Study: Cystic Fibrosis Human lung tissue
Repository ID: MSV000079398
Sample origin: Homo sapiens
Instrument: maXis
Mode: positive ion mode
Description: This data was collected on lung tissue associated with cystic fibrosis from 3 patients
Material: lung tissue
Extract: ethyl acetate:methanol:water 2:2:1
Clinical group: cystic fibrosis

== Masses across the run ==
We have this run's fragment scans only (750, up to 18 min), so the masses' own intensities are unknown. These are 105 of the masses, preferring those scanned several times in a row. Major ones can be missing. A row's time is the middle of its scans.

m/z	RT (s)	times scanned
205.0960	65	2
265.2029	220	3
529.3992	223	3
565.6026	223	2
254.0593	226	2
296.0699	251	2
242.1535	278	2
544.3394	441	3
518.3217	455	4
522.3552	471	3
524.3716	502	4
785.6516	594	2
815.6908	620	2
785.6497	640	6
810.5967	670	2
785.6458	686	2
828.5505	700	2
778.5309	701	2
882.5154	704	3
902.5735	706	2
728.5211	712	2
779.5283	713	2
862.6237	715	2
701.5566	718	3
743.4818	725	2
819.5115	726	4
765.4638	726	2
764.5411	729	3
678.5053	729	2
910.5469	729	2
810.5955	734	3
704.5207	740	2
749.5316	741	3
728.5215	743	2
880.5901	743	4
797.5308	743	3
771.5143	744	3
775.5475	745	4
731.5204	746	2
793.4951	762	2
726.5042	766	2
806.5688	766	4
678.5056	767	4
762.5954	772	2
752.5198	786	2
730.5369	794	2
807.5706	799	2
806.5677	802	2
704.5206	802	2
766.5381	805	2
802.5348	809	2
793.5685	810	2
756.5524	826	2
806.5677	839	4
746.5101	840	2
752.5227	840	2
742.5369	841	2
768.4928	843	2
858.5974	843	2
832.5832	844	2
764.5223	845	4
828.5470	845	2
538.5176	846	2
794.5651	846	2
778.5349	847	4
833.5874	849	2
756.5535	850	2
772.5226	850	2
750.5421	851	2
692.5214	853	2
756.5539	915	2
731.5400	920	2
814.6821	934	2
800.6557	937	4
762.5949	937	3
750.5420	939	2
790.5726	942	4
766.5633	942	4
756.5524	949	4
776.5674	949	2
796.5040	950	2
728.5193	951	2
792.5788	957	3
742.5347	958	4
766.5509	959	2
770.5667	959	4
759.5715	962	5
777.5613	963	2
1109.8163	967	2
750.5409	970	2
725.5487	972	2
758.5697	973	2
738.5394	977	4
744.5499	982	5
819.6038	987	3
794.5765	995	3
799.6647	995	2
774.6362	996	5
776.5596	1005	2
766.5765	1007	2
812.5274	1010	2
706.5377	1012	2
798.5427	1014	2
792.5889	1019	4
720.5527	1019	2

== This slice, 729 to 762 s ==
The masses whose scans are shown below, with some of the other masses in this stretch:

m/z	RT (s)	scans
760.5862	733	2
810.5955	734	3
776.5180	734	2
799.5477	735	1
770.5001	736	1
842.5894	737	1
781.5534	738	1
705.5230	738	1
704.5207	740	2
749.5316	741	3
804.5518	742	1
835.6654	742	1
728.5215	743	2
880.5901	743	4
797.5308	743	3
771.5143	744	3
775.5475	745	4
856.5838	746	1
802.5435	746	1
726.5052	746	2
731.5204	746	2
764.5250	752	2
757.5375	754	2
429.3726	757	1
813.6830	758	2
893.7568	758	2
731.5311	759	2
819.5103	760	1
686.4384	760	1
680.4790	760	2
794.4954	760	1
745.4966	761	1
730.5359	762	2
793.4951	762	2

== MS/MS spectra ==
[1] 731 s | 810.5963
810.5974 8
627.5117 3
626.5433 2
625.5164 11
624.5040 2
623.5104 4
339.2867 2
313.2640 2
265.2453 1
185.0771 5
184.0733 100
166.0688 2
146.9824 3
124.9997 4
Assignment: The ion is C44H86NNaO8P+. Class: Glycerophospholipids. This ion alone may not settle the call.

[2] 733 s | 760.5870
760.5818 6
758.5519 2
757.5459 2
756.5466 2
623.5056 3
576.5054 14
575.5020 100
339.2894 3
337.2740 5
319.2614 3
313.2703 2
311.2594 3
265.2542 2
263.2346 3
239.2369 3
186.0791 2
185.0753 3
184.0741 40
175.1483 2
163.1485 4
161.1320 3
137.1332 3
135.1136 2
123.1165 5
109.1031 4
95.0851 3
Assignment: Best ion formula, uncertain: C42H83NO8P+.
Annotated peaks:
- 760.5818 C42H83NO8P+ (precursor)
- 575.5020 C37H67O4+
- 337.2740 C21H37O3+
- 123.1165 C9H15+

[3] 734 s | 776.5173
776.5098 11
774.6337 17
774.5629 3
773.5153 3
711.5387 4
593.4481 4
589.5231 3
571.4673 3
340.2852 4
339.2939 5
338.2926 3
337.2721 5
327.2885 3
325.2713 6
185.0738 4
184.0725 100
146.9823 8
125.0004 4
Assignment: Likely formula C44H74NO8P ([M+H]+, ion C44H75NO8P+). Class: Glycerophospholipids.
Annotated peaks:
- 340.2852 C20H38NO3+
- 337.2721 C21H37O3+

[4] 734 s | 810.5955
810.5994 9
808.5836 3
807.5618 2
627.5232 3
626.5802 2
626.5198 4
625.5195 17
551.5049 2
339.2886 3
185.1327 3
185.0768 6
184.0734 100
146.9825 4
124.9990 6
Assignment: The ion is C44H86NNaO8P+. Class: Glycerophospholipids. This ion alone may not settle the call.

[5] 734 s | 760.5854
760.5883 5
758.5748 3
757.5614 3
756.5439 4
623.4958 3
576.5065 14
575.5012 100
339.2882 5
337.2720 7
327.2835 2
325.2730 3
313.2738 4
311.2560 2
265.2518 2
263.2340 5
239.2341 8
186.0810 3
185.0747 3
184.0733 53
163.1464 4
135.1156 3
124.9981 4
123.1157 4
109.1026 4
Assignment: Lipid: PC 34:1 (C42H82NO8P, [M+H]+). Sum composition; the individual chains are not resolved.
Annotated peaks:
- 760.5883 C42H83NO8P+ (precursor)
- 575.5012 C37H67O4+
- 339.2882 C21H39O3+
- 337.2720 C21H37O3+
- 313.2738 C19H37O3+
- 123.1157 C9H15+

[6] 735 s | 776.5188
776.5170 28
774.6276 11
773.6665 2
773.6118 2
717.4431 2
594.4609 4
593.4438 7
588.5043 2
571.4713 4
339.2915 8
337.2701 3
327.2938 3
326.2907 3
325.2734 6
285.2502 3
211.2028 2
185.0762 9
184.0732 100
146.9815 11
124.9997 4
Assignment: Likely formula C44H74NO8P ([M+H]+, ion C44H75NO8P+). Class: Glycerophospholipids.
Annotated peaks:
- 776.5170 C44H75NO8P+ (precursor)
- 571.4713 C37H63O4+
- 325.2734 C20H37O3+

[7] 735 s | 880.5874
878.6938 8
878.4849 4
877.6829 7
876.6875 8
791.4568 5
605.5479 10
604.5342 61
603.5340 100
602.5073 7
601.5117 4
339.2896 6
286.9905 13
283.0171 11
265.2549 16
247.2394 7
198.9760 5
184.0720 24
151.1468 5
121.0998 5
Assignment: PI 36:2, C45H83O13P, [M+NH4]+; phosphatidylinositol by its class-specific fragments. Sum composition; the individual chains are not resolved.
Annotated peaks:
- 605.5479 C39H73O4+
- 603.5340 C39H71O4+
- 339.2896 C21H39O3+

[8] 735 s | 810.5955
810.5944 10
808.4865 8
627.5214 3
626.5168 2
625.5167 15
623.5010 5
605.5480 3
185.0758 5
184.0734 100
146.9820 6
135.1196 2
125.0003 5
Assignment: The ion is C44H86NNaO8P+. Class: Glycerophospholipids. This ion alone may not settle the call.

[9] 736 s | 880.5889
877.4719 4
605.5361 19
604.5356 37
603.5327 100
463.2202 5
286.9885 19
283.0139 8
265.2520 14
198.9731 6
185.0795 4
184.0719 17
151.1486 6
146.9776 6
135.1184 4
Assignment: Likely formula C45H83O13P ([M+NH4]+, ion C45H87NO13P+). Class: Glycerophospholipids.
Annotated peaks:
- 603.5327 C39H71O4+
- 283.0139 C15H8O4P+
- 265.2520 C18H33O+
- 151.1486 C11H19+

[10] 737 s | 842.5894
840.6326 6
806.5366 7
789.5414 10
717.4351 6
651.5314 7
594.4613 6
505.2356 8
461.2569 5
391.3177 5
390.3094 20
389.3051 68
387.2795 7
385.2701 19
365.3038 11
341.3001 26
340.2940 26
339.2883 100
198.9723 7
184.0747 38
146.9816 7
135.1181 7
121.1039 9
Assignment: The ion is C46H85NO10P+. Class: Glycerophospholipids.
Annotated peaks:
- 789.5414 C46H78O8P+ (2 H2O + NH3 lost)
- 389.3051 C25H41O3+
- 385.2701 C18H42O6P+
- 365.3038 C23H41O3+
- 339.2883 C21H39O3+

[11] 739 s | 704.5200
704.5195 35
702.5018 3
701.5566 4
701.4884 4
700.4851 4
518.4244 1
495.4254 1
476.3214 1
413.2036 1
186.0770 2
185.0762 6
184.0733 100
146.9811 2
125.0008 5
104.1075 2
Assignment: phosphatidylcholine; PC 30:1; C38H74NO8P; [M+H]+. Sum composition; the individual chains are not resolved.

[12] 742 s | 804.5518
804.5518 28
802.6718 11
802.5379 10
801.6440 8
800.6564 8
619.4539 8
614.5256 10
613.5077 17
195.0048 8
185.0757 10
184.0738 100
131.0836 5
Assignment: Fragments are those of a phosphatidylcholine. Mass fits PC 38:7, C46H78NO8P, as [M+H]+.
Annotated peaks:
- 804.5518 C46H79NO8P+ (precursor)
- 195.0048 C5H8O6P+

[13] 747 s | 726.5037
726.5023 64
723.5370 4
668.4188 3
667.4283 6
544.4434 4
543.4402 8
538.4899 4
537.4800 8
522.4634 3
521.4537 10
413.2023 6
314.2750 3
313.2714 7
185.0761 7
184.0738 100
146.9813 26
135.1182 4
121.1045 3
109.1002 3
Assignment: The ion is C38H74NNaO8P+. Class: Glycerophospholipids.
Annotated peaks:
- 726.5023 C38H74NNaO8P+ (precursor)
- 667.4283 C35H65NaO8P+ (C3H9N lost)
- 313.2714 C19H37O3+

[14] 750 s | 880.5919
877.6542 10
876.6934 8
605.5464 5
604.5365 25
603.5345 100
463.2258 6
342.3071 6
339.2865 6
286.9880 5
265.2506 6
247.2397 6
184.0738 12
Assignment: PI 36:2, C45H83O13P, [M+NH4]+; phosphatidylinositol by its class-specific fragments. Sum composition; the individual chains are not resolved.
Annotated peaks:
- 603.5345 C39H71O4+
- 265.2506 C18H33O+

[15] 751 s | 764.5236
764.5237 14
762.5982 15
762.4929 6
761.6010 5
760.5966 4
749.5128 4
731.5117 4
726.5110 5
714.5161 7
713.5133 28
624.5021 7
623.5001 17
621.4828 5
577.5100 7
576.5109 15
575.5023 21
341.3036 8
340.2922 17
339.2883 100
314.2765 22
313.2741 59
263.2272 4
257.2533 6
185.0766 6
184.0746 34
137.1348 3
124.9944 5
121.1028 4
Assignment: The ion is C43H75NO8P+. Class: Glycerophospholipids.
Annotated peaks:
- 764.5237 C43H75NO8P+ (precursor)
- 726.5110 C40H73NO8P+ (C3H2 lost)
- 575.5023 C37H67O4+
- 341.3036 C21H41O3+
- 339.2883 C21H39O3+
- 313.2741 C19H37O3+

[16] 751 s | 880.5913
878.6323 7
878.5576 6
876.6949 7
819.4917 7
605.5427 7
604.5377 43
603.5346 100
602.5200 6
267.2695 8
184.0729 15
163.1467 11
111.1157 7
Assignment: Fragments are those of a phosphatidylinositol. Mass fits PI 36:2, C45H83O13P, as [M+NH4]+. Sum composition; the individual chains are not resolved.
Annotated peaks:
- 603.5346 C39H71O4+
- 267.2695 C18H35O+
- 111.1157 C8H15+

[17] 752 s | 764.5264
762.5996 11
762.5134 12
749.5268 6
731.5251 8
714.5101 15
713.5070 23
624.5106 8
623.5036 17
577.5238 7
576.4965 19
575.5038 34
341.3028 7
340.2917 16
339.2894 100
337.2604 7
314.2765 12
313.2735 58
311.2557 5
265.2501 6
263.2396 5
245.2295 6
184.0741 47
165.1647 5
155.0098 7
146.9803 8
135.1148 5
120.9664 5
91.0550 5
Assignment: The ion is C43H75NO8P+. Class: Glycerophospholipids.
Annotated peaks:
- 714.5101 C39H73NO8P+ (C4H2 lost)
- 624.5106 C37H71NO4P+
- 623.5036 C41H67O4+
- 576.4965 C36H66NO4+
- 575.5038 C37H67O4+
- 341.3028 C21H41O3+
- 339.2894 C21H39O3+
- 313.2735 C19H37O3+
- 165.1647 C12H21+
- 155.0098 C3H8O5P+
- 91.0550 C7H7+

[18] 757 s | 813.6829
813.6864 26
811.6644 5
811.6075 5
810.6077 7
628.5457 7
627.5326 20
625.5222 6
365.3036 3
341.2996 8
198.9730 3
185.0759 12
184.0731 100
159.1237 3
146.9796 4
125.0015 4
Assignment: Likely formula C47H93N2O6P ([M+H]+, ion C47H94N2O6P+). Class: Sphingolipids.
Annotated peaks:
- 813.6864 C47H94N2O6P+ (precursor)
- 628.5457 C37H75NO4P+

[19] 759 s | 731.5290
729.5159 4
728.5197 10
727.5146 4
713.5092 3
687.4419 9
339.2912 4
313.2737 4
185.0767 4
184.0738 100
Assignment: Best ion formula, uncertain: C39H76N2O8P+.
Annotated peaks:
- 313.2737 C19H37O3+

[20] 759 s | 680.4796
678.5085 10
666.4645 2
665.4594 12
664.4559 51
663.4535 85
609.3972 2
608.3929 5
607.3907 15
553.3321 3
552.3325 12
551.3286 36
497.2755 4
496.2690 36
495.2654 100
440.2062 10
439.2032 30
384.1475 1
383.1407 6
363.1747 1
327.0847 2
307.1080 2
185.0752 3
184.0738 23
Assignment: The ion is C42H67NO4P+. Class: Organic phosphoric acids and derivatives.
Annotated peaks:
- 663.4535 C42H64O4P+ (NH3 lost)
- 607.3907 C38H56O4P+ (C4H11N lost)
- 551.3286 C34H48O4P+
- 495.2654 C30H40O4P+
- 439.2032 C26H32O4P+
- 383.1407 C22H24O4P+

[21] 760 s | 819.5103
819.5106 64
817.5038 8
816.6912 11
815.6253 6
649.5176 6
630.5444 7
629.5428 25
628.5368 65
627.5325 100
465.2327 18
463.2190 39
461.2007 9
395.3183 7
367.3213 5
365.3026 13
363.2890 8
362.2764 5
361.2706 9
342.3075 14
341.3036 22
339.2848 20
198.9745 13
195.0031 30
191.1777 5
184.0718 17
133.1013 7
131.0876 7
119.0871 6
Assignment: Best ion formula, uncertain: C44H77NaO10P+.
Annotated peaks:
- 463.2190 C23H37NaO6P+
- 395.3183 C24H43O4+
- 367.3213 C23H43O3+
- 361.2706 C21H38NaO3+
- 341.3036 C21H41O3+
- 339.2848 C19H40NaO3+
- 195.0031 C3H9NaO6P+
- 133.1013 C10H13+

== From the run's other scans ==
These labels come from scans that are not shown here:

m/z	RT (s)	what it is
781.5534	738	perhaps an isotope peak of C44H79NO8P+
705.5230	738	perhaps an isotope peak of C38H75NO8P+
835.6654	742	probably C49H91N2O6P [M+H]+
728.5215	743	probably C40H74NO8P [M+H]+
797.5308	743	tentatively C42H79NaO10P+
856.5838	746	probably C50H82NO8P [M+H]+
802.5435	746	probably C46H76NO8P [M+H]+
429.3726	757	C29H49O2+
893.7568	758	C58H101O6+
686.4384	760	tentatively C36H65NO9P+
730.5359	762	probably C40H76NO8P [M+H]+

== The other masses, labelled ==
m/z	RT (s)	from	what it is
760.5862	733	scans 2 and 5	PC 34:1, C42H82NO8P [M+H]+
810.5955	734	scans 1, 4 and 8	probably C44H86NNaO8P+
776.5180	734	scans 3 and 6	probably C44H74NO8P [M+H]+
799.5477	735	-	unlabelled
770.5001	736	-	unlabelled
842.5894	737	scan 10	C46H85NO10P+
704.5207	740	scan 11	PC 30:1, C38H74NO8P [M+H]+
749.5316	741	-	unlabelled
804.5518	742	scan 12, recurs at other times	PC 38:7, C46H78NO8P [M+H]+ (perhaps background, or a peak's tail)
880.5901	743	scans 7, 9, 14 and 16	PI 36:2, C45H83O13P [M+NH4]+
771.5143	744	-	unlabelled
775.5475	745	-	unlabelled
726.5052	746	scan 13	C38H74NNaO8P+
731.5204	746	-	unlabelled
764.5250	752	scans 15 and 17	C43H75NO8P+
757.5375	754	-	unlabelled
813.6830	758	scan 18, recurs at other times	probably C47H93N2O6P [M+H]+ (perhaps background, or a peak's tail)
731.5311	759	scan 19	tentatively C39H76N2O8P+
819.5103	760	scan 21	tentatively C44H77NaO10P+
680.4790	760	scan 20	C42H67NO4P+
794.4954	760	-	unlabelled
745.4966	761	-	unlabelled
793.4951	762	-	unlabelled